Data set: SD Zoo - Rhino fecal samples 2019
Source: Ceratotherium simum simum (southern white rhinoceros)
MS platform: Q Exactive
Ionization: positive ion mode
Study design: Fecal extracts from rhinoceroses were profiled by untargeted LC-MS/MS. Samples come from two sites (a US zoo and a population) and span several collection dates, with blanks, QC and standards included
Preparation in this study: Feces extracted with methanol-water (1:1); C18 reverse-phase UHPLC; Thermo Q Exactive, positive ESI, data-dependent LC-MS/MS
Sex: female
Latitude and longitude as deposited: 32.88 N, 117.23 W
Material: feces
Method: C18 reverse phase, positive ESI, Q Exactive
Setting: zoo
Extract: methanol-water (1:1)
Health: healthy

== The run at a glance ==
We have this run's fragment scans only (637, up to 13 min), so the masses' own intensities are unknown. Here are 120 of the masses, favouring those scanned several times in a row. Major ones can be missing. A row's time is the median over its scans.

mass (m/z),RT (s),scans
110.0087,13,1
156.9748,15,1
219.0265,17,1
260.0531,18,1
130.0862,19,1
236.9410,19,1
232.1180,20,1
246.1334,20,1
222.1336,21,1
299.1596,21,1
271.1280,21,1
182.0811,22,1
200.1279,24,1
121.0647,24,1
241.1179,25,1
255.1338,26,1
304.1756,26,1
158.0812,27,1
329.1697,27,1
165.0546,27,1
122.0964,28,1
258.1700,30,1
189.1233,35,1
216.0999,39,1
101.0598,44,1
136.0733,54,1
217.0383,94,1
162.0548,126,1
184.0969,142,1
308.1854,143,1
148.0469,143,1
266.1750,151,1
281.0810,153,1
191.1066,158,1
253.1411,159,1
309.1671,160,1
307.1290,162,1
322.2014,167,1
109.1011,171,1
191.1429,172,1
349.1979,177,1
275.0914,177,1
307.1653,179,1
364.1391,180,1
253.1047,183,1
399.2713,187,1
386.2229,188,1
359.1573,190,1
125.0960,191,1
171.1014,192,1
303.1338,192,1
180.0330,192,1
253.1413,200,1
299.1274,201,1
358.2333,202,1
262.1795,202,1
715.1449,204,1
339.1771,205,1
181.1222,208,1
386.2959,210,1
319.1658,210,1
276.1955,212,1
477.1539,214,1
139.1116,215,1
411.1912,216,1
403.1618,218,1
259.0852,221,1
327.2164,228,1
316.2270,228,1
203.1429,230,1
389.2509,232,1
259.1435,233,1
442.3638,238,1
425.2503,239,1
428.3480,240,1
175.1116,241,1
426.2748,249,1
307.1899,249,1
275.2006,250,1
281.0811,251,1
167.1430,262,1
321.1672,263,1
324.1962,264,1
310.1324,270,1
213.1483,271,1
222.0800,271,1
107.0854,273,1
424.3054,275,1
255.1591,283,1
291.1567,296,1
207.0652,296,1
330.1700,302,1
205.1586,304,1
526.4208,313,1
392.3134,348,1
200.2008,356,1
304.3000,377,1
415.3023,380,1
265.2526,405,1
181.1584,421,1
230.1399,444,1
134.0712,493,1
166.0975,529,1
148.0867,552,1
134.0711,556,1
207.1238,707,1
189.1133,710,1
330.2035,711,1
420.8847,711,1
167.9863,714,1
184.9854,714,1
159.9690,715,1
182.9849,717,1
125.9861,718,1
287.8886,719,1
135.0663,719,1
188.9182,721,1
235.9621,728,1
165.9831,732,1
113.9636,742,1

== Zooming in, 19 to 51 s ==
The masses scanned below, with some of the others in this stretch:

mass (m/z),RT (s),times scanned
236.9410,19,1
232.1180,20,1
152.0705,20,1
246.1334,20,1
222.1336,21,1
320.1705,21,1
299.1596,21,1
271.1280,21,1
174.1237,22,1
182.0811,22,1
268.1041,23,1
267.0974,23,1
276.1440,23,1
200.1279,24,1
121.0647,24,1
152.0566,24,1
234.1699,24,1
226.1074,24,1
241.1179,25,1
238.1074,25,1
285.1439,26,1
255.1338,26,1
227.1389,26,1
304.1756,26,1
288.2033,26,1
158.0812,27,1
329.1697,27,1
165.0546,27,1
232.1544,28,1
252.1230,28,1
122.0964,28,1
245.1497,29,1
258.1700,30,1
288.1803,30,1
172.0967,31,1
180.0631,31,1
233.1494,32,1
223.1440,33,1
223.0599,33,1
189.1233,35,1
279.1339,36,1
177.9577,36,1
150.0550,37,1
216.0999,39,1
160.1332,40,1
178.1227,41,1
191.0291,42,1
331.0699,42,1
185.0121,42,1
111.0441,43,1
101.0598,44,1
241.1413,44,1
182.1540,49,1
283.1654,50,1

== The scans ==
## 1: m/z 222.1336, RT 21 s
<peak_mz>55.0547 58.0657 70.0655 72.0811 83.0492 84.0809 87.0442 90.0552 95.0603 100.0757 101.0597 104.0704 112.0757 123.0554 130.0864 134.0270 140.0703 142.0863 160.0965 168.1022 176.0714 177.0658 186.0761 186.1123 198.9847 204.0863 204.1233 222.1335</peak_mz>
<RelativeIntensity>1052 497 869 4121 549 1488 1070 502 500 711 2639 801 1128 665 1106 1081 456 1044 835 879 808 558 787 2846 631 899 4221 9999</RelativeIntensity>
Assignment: Ion C9H20NO5+, likely [M+H]+ of C9H19NO5; structure open.
Peaks: m/z 222.1335 precursor | m/z 204.1233 C9H18NO4+ (loss of H2O) | m/z 186.1123 C9H16NO3+ (loss of 2 H2O) | m/z 168.1022 C9H14NO2+ (loss of 3 H2O) | m/z 160.0965 C7H14NO3+ (loss of C2H6O2) | m/z 142.0863 C7H12NO2+ | m/z 140.0703 C7H10NO2+ | m/z 130.0864 C6H12NO2+ (loss of C3H8O3) | m/z 112.0757 C6H10NO+ | m/z 104.0704 C4H10NO2+ (loss of C5H10O3) | m/z 101.0597 C5H9O2+ (loss of C4H11NO3) | m/z 100.0757 C5H10NO+ (loss of C4H10O4) | m/z 90.0552 C3H8NO2+ (loss of C6H12O3) | m/z 87.0442 C4H7O2+ (loss of C5H13NO3) | m/z 84.0809 C5H10N+ (loss of C4H10O5) | m/z 83.0492 C5H7O+ | m/z 72.0811 C4H10N+ (loss of C5H10O5) | m/z 70.0655 C4H8N+ (loss of C5H12O5) | m/z 58.0657 C3H8N+ (loss of C6H12O5) | m/z 55.0547 C4H7+ (loss of C5H13NO5)
Candidates for C9H19NO5 [M+H]+, with the chance of each: O=C(O)CCCCNCC(O)C(O)CO (in silico) (17%) | O=C(O)CCCCNC(CO)(CO)CO (6%) | OCCC(CCO)=NC(CO)(CO)CO (3%) | other (74%)

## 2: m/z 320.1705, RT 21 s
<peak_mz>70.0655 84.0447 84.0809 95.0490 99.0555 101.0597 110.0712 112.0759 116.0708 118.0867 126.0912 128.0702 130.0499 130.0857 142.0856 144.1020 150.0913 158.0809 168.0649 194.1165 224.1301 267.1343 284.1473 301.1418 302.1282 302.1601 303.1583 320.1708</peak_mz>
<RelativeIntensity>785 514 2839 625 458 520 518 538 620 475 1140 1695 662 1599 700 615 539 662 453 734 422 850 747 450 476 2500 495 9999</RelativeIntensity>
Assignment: Best ion formula, uncertain: C14H26NO7+.
Peaks: m/z 320.1708 precursor | m/z 302.1601 C14H24NO6+ (loss of H2O) | m/z 168.0649 C8H10NO3+ | m/z 158.0809 C7H12NO3+ (loss of C7H14O4) | m/z 150.0913 C9H12NO+ | m/z 144.1020 C7H14NO2+ (loss of C7H12O5) | m/z 142.0856 C7H12NO2+ (loss of C7H14O5) | m/z 130.0857 C6H12NO2+ (loss of C8H14O5) | m/z 130.0499 C5H8NO3+ (loss of C9H18O4) | m/z 128.0702 C6H10NO2+ (loss of C8H16O5) | m/z 126.0912 C7H12NO+ (loss of C7H14O6) | m/z 118.0867 C5H12NO2+ | m/z 116.0708 C5H10NO2+ | m/z 112.0759 C6H10NO+ | m/z 101.0597 C5H9O2+ | m/z 95.0490 C6H7O+ | m/z 84.0809 C5H10N+ | m/z 84.0447 C4H6NO+ | m/z 70.0655 C4H8N+

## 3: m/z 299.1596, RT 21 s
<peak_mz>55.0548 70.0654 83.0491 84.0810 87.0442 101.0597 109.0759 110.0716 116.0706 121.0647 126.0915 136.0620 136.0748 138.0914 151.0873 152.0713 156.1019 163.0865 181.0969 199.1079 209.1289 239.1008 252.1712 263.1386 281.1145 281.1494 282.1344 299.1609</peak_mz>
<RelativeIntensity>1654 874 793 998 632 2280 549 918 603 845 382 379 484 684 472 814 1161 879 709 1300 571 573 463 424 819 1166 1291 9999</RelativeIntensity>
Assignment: Best ion formula, uncertain: C14H23N2O5+. This scan alone may not settle the call.
Peaks: m/z 299.1609 precursor | m/z 282.1344 C14H20NO5+ (loss of NH3) | m/z 281.1494 C14H21N2O4+ (loss of H2O) | m/z 263.1386 C14H19N2O3+ (loss of 2 H2O) | m/z 209.1289 C11H17N2O2+ (loss of C3H6O3) | m/z 199.1079 C9H15N2O3+ (loss of C5H8O2) | m/z 181.0969 C9H13N2O2+ (loss of C5H10O3) | m/z 163.0865 C9H11N2O+ (loss of C5H12O4) | m/z 156.1019 C8H14NO2+ (loss of C6H9NO3) | m/z 152.0713 C8H10NO2+ (loss of C6H13NO3) | m/z 151.0873 C8H11N2O+ (loss of C6H12O4) | m/z 138.0914 C8H12NO+ (loss of C6H11NO4) | m/z 136.0748 C8H10NO+ (loss of C6H13NO4) | m/z 126.0915 C7H12NO+ (loss of C7H11NO4) | m/z 121.0647 C8H9O+ (loss of C6H14N2O4) | m/z 116.0706 C5H10NO2+ (loss of C9H13NO3) | m/z 109.0759 C6H9N2+ (loss of C8H14O5) | m/z 101.0597 C5H9O2+ (loss of C9H14N2O3) | m/z 87.0442 C4H7O2+ | m/z 84.0810 C5H10N+ | m/z 83.0491 C5H7O+ | m/z 70.0654 C4H8N+ | m/z 55.0548 C4H7+

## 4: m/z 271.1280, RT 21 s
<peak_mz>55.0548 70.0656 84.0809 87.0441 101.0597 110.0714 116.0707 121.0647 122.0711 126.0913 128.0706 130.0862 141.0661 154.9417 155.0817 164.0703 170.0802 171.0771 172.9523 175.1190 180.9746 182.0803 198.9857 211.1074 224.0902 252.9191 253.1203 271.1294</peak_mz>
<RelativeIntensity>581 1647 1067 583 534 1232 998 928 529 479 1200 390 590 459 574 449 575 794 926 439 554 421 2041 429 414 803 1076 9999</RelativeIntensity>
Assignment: Best ion formula, uncertain: C12H19N2O5+. This scan alone may not settle the call.
Peaks: m/z 271.1294 precursor | m/z 211.1074 C10H15N2O3+ (loss of C2H4O2) | m/z 182.0803 C9H12NO3+ (loss of C3H7NO2) | m/z 171.0771 C7H11N2O3+ (loss of C5H8O2) | m/z 164.0703 C9H10NO2+ (loss of C3H9NO3) | m/z 155.0817 C7H11N2O2+ (loss of C5H8O3) | m/z 141.0661 C6H9N2O2+ (loss of C6H10O3) | m/z 130.0862 C6H12NO2+ (loss of C6H7NO3) | m/z 128.0706 C6H10NO2+ (loss of C6H9NO3) | m/z 126.0913 C7H12NO+ (loss of C5H7NO4) | m/z 121.0647 C8H9O+ (loss of C4H10N2O4) | m/z 116.0707 C5H10NO2+ (loss of C7H9NO3) | m/z 101.0597 C5H9O2+ (loss of C7H10N2O3) | m/z 87.0441 C4H7O2+ (loss of C8H12N2O3) | m/z 84.0809 C5H10N+ (loss of C7H9NO5) | m/z 70.0656 C4H8N+ | m/z 55.0548 C4H7+

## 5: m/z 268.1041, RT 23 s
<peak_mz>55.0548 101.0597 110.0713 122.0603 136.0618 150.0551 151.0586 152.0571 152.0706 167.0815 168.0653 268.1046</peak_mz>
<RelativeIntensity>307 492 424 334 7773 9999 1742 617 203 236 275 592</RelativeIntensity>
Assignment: Likely Adenosine, Nc1ncnc2c1ncn2C1OC(CO)C(O)C1O (C10H13N5O4, [M+H]+). Class: Purine nucleosides.
Peaks: m/z 268.1046 precursor | m/z 150.0551 C8H8NO2+ (loss of C2H6N4O2) | m/z 136.0618 C5H6N5+ protonated adenine | m/z 110.0713 C5H8N3+ (loss of C5H6N2O4) | m/z 101.0597 C5H9O2+ (loss of C5H5N5O2)
Candidates for C10H13N5O4 [M+H]+, with the chance of each: Adenosine, Nc1ncnc2c1ncn2C1OC(CO)C(O)C1O (75%) | other (25%)

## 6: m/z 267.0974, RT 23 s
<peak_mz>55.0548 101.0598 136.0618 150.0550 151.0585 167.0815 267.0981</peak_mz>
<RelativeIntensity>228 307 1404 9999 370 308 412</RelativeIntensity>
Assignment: Tentative formulas, best first: C12H15N2O5+, score 0.85. Top candidate: [M+H]+ of C12H14N2O5.

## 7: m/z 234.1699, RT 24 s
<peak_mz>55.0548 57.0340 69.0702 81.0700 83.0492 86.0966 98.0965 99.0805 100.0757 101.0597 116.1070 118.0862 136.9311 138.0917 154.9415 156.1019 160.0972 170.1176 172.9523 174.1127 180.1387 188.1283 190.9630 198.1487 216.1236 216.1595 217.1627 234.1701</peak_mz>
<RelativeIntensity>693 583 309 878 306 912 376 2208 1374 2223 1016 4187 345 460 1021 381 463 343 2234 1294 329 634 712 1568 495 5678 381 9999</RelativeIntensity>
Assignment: Ion C11H24NO4+, likely [M+H]+ of C11H23NO4; structure open.
Peaks: m/z 234.1701 precursor | m/z 216.1595 C11H22NO3+ (loss of H2O) | m/z 198.1487 C11H20NO2+ (loss of 2 H2O) | m/z 188.1283 C9H18NO3+ (loss of C2H6O) | m/z 180.1387 C11H18NO+ (loss of 3 H2O) | m/z 174.1127 C8H16NO3+ (loss of C3H8O) | m/z 170.1176 C9H16NO2+ | m/z 160.0972 C7H14NO3+ (loss of C4H10O) | m/z 156.1019 C8H14NO2+ | m/z 138.0917 C8H12NO+ | m/z 118.0862 C5H12NO2+ (loss of C6H12O2) | m/z 116.1070 C6H14NO+ (loss of C5H10O3) | m/z 101.0597 C5H9O2+ (loss of C6H15NO2) | m/z 100.0757 C5H10NO+ (loss of C6H14O3) | m/z 99.0805 C6H11O+ (loss of C5H13NO3) | m/z 98.0965 C6H12N+ (loss of C5H12O4) | m/z 86.0966 C5H12N+ (loss of C6H12O4) | m/z 83.0492 C5H7O+ | m/z 81.0700 C6H9+ | m/z 69.0702 C5H9+ (loss of C6H15NO4) | m/z 57.0340 C3H5O+ (loss of C8H19NO3) | m/z 55.0548 C4H7+ (loss of C7H17NO4)

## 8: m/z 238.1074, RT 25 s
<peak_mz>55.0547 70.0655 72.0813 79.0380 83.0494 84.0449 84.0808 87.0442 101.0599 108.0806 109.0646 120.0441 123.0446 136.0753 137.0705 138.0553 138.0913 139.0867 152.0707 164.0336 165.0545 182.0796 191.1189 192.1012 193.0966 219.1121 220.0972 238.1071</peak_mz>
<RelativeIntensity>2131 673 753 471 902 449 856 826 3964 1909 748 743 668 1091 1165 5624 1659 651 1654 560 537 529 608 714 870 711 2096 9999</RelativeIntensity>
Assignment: Ion C12H16NO4+, likely [M+H]+ of C12H15NO4; structure open.
Peaks: m/z 238.1071 precursor | m/z 220.0972 C12H14NO3+ (loss of H2O) | m/z 192.1012 C11H14NO2+ (loss of CH2O2) | m/z 165.0545 C9H9O3+ (loss of C3H7NO) | m/z 164.0336 C8H6NO3+ (loss of C4H10O) | m/z 152.0707 C8H10NO2+ (loss of C4H6O2) | m/z 138.0913 C8H12NO+ (loss of C4H4O3) | m/z 138.0553 C7H8NO2+ (loss of C5H8O2) | m/z 136.0753 C8H10NO+ (loss of C4H6O3) | m/z 123.0446 C7H7O2+ (loss of C5H9NO2) | m/z 120.0441 C7H6NO+ (loss of C5H10O3) | m/z 109.0646 C7H9O+ (loss of C5H7NO3) | m/z 108.0806 C7H10N+ (loss of C5H6O4) | m/z 101.0599 C5H9O2+ (loss of C7H7NO2) | m/z 87.0442 C4H7O2+ (loss of C8H9NO2) | m/z 84.0808 C5H10N+ (loss of C7H6O4) | m/z 84.0449 C4H6NO+ (loss of C8H10O3) | m/z 83.0494 C5H7O+ (loss of C7H9NO3) | m/z 72.0813 C4H10N+ (loss of C8H6O4) | m/z 70.0655 C4H8N+ (loss of C8H8O4) | m/z 55.0547 C4H7+ (loss of C8H9NO4)

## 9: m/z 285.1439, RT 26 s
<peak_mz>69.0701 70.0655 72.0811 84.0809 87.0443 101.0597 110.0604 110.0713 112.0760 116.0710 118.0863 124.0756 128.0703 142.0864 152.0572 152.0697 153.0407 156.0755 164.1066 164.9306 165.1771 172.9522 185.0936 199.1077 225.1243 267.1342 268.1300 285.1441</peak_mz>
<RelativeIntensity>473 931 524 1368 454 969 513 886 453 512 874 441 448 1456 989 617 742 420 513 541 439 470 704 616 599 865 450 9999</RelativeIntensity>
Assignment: Best ion formula, uncertain: C13H21N2O5+. This scan alone may not settle the call.
Peaks: m/z 285.1441 precursor | m/z 267.1342 C13H19N2O4+ (loss of H2O) | m/z 225.1243 C11H17N2O3+ (loss of C2H4O2) | m/z 199.1077 C9H15N2O3+ (loss of C4H6O2) | m/z 164.1066 C10H14NO+ (loss of C3H7NO4) | m/z 152.0697 C8H10NO2+ (loss of C5H11NO3) | m/z 152.0572 C7H8N2O2+• | m/z 142.0864 C7H12NO2+ (loss of C6H9NO3) | m/z 128.0703 C6H10NO2+ (loss of C7H11NO3) | m/z 124.0756 C7H10NO+ (loss of C6H11NO4) | m/z 118.0863 C5H12NO2+ (loss of C8H9NO3) | m/z 116.0710 C5H10NO2+ (loss of C8H11NO3) | m/z 112.0760 C6H10NO+ (loss of C7H11NO4) | m/z 110.0604 C6H8NO+ (loss of C7H13NO4) | m/z 101.0597 C5H9O2+ (loss of C8H12N2O3) | m/z 87.0443 C4H7O2+ (loss of C9H14N2O3) | m/z 84.0809 C5H10N+ | m/z 72.0811 C4H10N+ | m/z 70.0655 C4H8N+ | m/z 69.0701 C5H9+

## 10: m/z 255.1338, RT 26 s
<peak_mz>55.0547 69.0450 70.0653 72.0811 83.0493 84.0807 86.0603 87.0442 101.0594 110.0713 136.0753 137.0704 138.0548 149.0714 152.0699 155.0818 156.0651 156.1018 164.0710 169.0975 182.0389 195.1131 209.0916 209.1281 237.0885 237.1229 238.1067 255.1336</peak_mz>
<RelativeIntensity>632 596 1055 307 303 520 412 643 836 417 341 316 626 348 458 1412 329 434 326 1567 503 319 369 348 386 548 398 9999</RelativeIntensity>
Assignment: Comes out with scan 8, and together they fit one molecule, C12H15NO4, as [M+H]+ there and [M+NH4]+ here. So this ion is probably C12H19N2O4+.
Peaks: m/z 255.1336 precursor | m/z 238.1067 C12H16NO4+ (loss of NH3) | m/z 237.1229 C12H17N2O3+ (loss of H2O) | m/z 209.1281 C11H17N2O2+ (loss of CH2O2) | m/z 209.0916 C10H13N2O3+ (loss of C2H6O) | m/z 195.1131 C10H15N2O2+ (loss of C2H4O2) | m/z 169.0975 C8H13N2O2+ (loss of C4H6O2) | m/z 164.0710 C9H10NO2+ (loss of C3H9NO2) | m/z 156.1018 C8H14NO2+ (loss of C4H5NO2) | m/z 156.0651 C7H10NO3+ (loss of C5H9NO) | m/z 155.0818 C7H11N2O2+ (loss of C5H8O2) | m/z 152.0699 C8H10NO2+ (loss of C4H9NO2) | m/z 149.0714 C8H9N2O+ (loss of C4H10O3) | m/z 138.0548 C7H8NO2+ (loss of C5H11NO2) | m/z 137.0704 C7H9N2O+ (loss of C5H10O3) | m/z 136.0753 C8H10NO+ (loss of C4H9NO3) | m/z 101.0594 C5H9O2+ (loss of C7H10N2O2) | m/z 87.0442 C4H7O2+ (loss of C8H12N2O2) | m/z 86.0603 C4H8NO+ (loss of C8H11NO3) | m/z 84.0807 C5H10N+ (loss of C7H9NO4) | m/z 83.0493 C5H7O+ (loss of C7H12N2O3) | m/z 72.0811 C4H10N+ (loss of C8H9NO4) | m/z 70.0653 C4H8N+ (loss of C8H11NO4) | m/z 69.0450 C3H5N2+ (loss of C9H14O4) | m/z 55.0547 C4H7+

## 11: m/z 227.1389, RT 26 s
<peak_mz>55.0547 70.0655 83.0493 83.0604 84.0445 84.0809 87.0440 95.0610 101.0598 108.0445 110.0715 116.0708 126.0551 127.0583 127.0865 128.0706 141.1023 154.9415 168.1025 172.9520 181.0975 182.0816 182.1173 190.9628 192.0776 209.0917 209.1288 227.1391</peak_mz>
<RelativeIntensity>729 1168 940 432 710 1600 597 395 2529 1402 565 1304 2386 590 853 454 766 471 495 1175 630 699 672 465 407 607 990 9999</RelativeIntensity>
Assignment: Ion C11H19N2O3+, likely [M+H]+ of C11H18N2O3; structure open.
Peaks: m/z 227.1391 precursor | m/z 209.1288 C11H17N2O2+ (loss of H2O) | m/z 182.1173 C10H16NO2+ (loss of CH3NO) | m/z 182.0816 C9H12NO3+ (loss of C2H7N) | m/z 181.0975 C9H13N2O2+ (loss of C2H6O) | m/z 168.1025 C9H14NO2+ (loss of C2H5NO) | m/z 141.1023 C7H13N2O+ (loss of C4H6O2) | m/z 128.0706 C6H10NO2+ (loss of C5H9NO) | m/z 127.0865 C6H11N2O+ (loss of C5H8O2) | m/z 126.0551 C6H8NO2+ (loss of C5H11NO) | m/z 116.0708 C5H10NO2+ (loss of C6H9NO) | m/z 108.0445 C6H6NO+ (loss of C5H13NO2) | m/z 101.0598 C5H9O2+ (loss of C6H10N2O) | m/z 95.0610 C5H7N2+ (loss of C6H12O3) | m/z 87.0440 C4H7O2+ (loss of C7H12N2O) | m/z 84.0809 C5H10N+ (loss of C6H9NO3) | m/z 84.0445 C4H6NO+ (loss of C7H13NO2) | m/z 83.0604 C4H7N2+ (loss of C7H12O3) | m/z 83.0493 C5H7O+ (loss of C6H12N2O2) | m/z 70.0655 C4H8N+ (loss of C7H11NO3) | m/z 55.0547 C4H7+ (loss of C7H12N2O3)

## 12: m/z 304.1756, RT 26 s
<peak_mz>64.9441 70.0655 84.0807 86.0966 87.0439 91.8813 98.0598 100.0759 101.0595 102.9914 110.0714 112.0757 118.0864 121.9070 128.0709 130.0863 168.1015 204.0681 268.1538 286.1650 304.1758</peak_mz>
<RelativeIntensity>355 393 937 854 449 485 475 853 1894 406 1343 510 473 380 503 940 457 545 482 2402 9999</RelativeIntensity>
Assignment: Best ion formula, uncertain: C14H26NO6+.
Peaks: m/z 304.1758 precursor | m/z 286.1650 C14H24NO5+ (loss of H2O) | m/z 268.1538 C14H22NO4+ (loss of 2 H2O) | m/z 168.1015 C9H14NO2+ (loss of C5H12O4) | m/z 130.0863 C6H12NO2+ (loss of C8H14O4) | m/z 128.0709 C6H10NO2+ (loss of C8H16O4) | m/z 118.0864 C5H12NO2+ (loss of C9H14O4) | m/z 112.0757 C6H10NO+ (loss of C8H16O5) | m/z 101.0595 C5H9O2+ | m/z 100.0759 C5H10NO+ | m/z 98.0598 C5H8NO+ | m/z 87.0439 C4H7O2+ | m/z 86.0966 C5H12N+ | m/z 84.0807 C5H10N+ | m/z 70.0655 C4H8N+

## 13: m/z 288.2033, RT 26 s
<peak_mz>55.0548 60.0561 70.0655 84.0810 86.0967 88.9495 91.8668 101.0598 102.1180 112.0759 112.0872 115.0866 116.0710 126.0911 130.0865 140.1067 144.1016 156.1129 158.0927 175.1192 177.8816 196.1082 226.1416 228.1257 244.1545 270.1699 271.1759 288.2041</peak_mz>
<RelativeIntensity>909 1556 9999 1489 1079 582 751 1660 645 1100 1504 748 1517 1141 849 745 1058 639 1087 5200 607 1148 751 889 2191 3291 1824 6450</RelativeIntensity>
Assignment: Ion C12H26N5O3+, likely [M+H]+ of C12H25N5O3; structure open. Class: Carboxylic acids and derivatives.
Peaks: m/z 288.2041 precursor | m/z 271.1759 C12H23N4O3+ (loss of NH3) | m/z 196.1082 C9H14N3O2+ | m/z 175.1192 C6H15N4O2+ (loss of C6H11NO) | m/z 158.0927 C6H12N3O2+ (loss of C6H14N2O) | m/z 156.1129 C7H14N3O+ (loss of C5H12N2O2) | m/z 144.1016 C7H14NO2+ (loss of C5H12N4O) | m/z 140.1067 C8H14NO+ (loss of C4H12N4O2) | m/z 130.0865 C6H12NO2+ (loss of C6H14N4O) | m/z 126.0911 C7H12NO+ (loss of C5H14N4O2) | m/z 116.0710 C5H10NO2+ (loss of C7H16N4O) | m/z 115.0866 C5H11N2O+ (loss of C7H15N3O2) | m/z 112.0872 C5H10N3+ (loss of C7H16N2O3) | m/z 112.0759 C6H10NO+ (loss of C6H16N4O2) | m/z 101.0598 C5H9O2+ (loss of C7H17N5O) | m/z 86.0967 C5H12N+ | m/z 84.0810 C5H10N+ | m/z 70.0655 C4H8N+ | m/z 55.0548 C4H7+
Candidates for C12H25N5O3 [M+H]+, with the chance of each: Arginylleucine, CC(C)CC(NC(=O)C(N)CCCNC(=N)N)C(=O)O (7%) | CCC(C)C(NC(=O)C(N)CCCN=C(N)N)C(=O)O (4%) | other (89%)

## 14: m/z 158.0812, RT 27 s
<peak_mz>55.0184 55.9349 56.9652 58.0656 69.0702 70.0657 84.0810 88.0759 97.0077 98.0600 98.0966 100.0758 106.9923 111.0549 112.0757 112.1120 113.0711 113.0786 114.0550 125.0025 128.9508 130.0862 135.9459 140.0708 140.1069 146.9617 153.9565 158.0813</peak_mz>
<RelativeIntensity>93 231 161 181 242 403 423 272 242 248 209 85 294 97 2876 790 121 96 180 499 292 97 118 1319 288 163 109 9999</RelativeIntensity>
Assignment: Ion C7H12NO3+, likely [M+H]+ of C7H11NO3; structure open.
Peaks: m/z 158.0813 precursor | m/z 140.0708 C7H10NO2+ (loss of H2O) | m/z 114.0550 C5H8NO2+ (loss of C2H4O) | m/z 112.0757 C6H10NO+ (loss of CH2O2) | m/z 98.0600 C5H8NO+ (loss of C2H4O2) | m/z 88.0759 C4H10NO+ (loss of C3H2O2) | m/z 84.0810 C5H10N+ (loss of C2H2O3) | m/z 70.0657 C4H8N+ (loss of C3H4O3) | m/z 69.0702 C5H9+ (loss of C2H3NO3) | m/z 58.0656 C3H8N+ (loss of C4H4O3)

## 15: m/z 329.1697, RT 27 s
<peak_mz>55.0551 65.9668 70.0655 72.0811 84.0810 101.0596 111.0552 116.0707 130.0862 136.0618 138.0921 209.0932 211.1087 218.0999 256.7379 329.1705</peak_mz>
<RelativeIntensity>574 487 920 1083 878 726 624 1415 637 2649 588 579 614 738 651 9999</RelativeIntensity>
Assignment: Best ion formula, uncertain: C15H25N2O6+. This scan alone may not settle the call.
Peaks: m/z 329.1705 precursor | m/z 211.1087 C10H15N2O3+ (loss of C5H10O3) | m/z 138.0921 C8H12NO+ (loss of C7H13NO5) | m/z 130.0862 C6H12NO2+ (loss of C9H13NO4) | m/z 116.0707 C5H10NO2+ | m/z 111.0552 C5H7N2O+ | m/z 101.0596 C5H9O2+ | m/z 84.0810 C5H10N+ | m/z 72.0811 C4H10N+ | m/z 70.0655 C4H8N+ | m/z 55.0551 C4H7+

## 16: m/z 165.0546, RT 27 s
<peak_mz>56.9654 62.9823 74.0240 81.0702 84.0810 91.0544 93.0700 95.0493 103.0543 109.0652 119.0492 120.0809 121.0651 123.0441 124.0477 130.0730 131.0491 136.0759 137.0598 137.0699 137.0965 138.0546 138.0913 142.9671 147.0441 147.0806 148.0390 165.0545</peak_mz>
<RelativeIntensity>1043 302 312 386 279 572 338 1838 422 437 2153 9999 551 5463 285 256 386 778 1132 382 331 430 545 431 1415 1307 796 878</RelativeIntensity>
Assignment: Precursor loses H2O to 147.0441, CO to 137.0598, C2H2O to 123.0441, CH2O2 to 119.0492. By mass alone: 137.0598 C8H9O2+, 123.0441 C7H7O2+, 121.0651 C8H9O+, 95.0493 C6H7O+, 91.0544 C7H7+.

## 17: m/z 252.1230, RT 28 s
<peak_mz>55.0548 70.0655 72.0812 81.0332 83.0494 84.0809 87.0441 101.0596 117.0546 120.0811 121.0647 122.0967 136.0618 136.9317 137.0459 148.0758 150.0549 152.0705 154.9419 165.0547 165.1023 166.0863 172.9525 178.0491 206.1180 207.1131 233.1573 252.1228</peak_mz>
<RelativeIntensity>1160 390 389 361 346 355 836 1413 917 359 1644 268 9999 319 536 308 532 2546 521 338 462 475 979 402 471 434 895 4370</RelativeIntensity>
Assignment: Best ion formula, uncertain: C13H18NO4+. This scan alone may not settle the call.

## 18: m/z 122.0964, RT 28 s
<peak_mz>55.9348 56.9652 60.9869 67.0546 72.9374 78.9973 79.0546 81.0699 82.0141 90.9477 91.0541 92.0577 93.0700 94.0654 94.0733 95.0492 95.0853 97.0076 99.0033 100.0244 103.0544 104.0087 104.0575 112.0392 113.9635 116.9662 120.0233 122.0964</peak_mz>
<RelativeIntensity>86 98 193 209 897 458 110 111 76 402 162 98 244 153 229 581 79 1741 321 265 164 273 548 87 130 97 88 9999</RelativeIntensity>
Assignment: Best ion formula, uncertain: C8H12N+. This scan alone may not settle the call.

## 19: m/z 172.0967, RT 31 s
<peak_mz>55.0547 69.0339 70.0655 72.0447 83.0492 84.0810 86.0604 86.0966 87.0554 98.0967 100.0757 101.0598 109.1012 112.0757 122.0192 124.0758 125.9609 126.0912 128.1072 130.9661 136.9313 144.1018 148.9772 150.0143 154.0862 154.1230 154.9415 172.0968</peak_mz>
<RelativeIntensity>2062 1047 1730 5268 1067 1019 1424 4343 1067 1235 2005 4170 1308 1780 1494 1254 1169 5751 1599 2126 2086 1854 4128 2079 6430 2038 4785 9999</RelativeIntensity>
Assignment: Ion C8H14NO3+, likely [M+H]+ of C8H13NO3; structure open.
Peaks: m/z 172.0968 precursor | m/z 154.0862 C8H12NO2+ (loss of H2O) | m/z 144.1018 C7H14NO2+ (loss of CO) | m/z 128.1072 C7H14NO+ (loss of CO2) | m/z 126.0912 C7H12NO+ (loss of CH2O2) | m/z 124.0758 C7H10NO+ (loss of CH4O2) | m/z 112.0757 C6H10NO+ (loss of C2H4O2) | m/z 101.0598 C5H9O2+ (loss of C3H5NO) | m/z 100.0757 C5H10NO+ (loss of C3H4O2) | m/z 98.0967 C6H12N+ (loss of C2H2O3) | m/z 86.0966 C5H12N+ (loss of C3H2O3) | m/z 86.0604 C4H8NO+ (loss of C4H6O2) | m/z 84.0810 C5H10N+ (loss of C3H4O3) | m/z 83.0492 C5H7O+ (loss of C3H7NO2) | m/z 72.0447 C3H6NO+ (loss of C5H8O2) | m/z 70.0655 C4H8N+ (loss of C4H6O3) | m/z 69.0339 C4H5O+ (loss of C4H9NO2) | m/z 55.0547 C4H7+ (loss of C4H7NO3)

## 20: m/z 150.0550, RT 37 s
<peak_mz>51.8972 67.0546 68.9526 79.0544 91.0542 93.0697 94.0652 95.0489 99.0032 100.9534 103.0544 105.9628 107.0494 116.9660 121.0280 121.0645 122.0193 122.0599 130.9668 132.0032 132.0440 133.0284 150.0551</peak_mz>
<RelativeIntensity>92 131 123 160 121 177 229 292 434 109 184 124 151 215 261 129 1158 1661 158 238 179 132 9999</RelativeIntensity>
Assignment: Composition C8H8NO2+; not identified further.
Peaks: m/z 150.0551 precursor | m/z 133.0284 C8H5O2+ (loss of NH3) | m/z 132.0440 C8H6NO+ (loss of H2O) | m/z 122.0599 C7H8NO+ (loss of CO) | m/z 121.0280 C7H5O2+ (loss of CH3N) | m/z 107.0494 C7H7O+ (loss of HNCO) | m/z 95.0489 C6H7O+ (loss of C2HNO) | m/z 94.0652 C6H8N+ (loss of C2O2) | m/z 91.0542 C7H7+ (loss of CHNO2) | m/z 79.0544 C6H7+ (loss of C2HNO2) | m/z 67.0546 C5H7+ (loss of C3HNO2)

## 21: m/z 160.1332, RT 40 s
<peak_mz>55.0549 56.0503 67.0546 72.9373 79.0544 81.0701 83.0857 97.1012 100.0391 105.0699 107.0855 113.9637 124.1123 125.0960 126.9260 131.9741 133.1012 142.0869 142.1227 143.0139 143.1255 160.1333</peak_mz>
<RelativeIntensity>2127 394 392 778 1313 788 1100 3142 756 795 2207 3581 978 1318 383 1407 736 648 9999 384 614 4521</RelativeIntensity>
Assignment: Composition C8H18NO2+; not identified further. Class: Fatty Acyls.
Peaks: m/z 160.1333 precursor | m/z 142.1227 C8H16NO+ (loss of H2O) | m/z 125.0960 C8H13O+ (loss of H2O + NH3) | m/z 124.1123 C8H14N+ (loss of 2 H2O) | m/z 107.0855 C8H11+ (loss of 2 H2O + NH3) | m/z 97.1012 C7H13+ (loss of CH5NO2) | m/z 83.0857 C6H11+ (loss of C2H7NO2) | m/z 81.0701 C6H9+ | m/z 79.0544 C6H7+ | m/z 55.0549 C4H7+ (loss of C4H11NO2)

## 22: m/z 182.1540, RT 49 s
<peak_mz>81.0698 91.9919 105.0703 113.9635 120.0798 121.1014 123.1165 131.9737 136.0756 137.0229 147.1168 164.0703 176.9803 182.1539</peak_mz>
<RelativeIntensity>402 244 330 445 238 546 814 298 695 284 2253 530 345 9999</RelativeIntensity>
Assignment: Composition C11H20NO+; not identified further.
Peaks: m/z 182.1539 precursor | m/z 147.1168 C11H15+ (loss of H2O + NH3) | m/z 123.1165 C9H15+ (loss of C2H5NO) | m/z 121.1014 C9H13+ (loss of C2H7NO) | m/z 105.0703 C8H9+ | m/z 81.0698 C6H9+ (loss of C5H11NO)

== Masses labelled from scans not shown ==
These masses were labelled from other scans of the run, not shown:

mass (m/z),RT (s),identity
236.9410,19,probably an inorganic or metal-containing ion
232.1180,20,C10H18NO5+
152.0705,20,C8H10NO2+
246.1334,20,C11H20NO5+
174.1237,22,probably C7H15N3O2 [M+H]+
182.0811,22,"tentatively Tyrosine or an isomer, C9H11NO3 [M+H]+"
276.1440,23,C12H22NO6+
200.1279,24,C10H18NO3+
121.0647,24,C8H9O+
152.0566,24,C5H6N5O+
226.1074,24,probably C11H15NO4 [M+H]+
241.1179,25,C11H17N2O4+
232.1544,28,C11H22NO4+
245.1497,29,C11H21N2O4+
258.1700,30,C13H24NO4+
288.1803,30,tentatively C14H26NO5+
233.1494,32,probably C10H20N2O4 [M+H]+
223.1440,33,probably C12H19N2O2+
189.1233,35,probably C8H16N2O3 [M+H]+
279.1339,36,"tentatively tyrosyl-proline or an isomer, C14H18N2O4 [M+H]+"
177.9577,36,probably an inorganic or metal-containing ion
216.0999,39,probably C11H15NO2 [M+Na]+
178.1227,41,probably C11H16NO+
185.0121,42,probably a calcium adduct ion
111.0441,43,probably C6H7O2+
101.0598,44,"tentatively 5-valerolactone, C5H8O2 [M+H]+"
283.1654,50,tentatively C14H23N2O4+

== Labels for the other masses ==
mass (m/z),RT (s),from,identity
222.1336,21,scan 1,probably C9H19NO5 [M+H]+
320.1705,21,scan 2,tentatively C14H26NO7+
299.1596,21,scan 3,tentatively C14H23N2O5+
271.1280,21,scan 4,tentatively C12H19N2O5+
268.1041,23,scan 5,"likely Adenosine, C10H13N5O4 [M+H]+"
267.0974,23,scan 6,unassigned
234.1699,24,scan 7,probably C11H23NO4 [M+H]+
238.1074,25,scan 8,probably C12H15NO4 [M+H]+
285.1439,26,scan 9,tentatively C13H21N2O5+
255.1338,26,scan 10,probably C12H19N2O4+
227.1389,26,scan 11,probably C11H18N2O3 [M+H]+
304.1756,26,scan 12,tentatively C14H26NO6+
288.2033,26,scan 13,probably C12H25N5O3 [M+H]+
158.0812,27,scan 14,probably C7H11NO3 [M+H]+
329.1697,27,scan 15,tentatively C15H25N2O6+
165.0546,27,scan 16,unassigned
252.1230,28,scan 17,tentatively C13H18NO4+
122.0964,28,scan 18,tentatively C8H12N+
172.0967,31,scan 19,probably C8H13NO3 [M+H]+
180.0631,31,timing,probably [M+Na]+ of the molecule that gives 158.0812 (C7H11NO3)
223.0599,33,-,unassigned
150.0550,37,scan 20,C8H8NO2+
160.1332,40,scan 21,C8H18NO2+
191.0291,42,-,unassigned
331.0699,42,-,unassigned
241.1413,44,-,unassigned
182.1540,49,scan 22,C11H20NO+

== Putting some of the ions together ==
- At 27 s, 2 masses probably come from one molecule, C7H11NO3: 158.0812 [M+H]+ and 180.0631 [M+Na]+.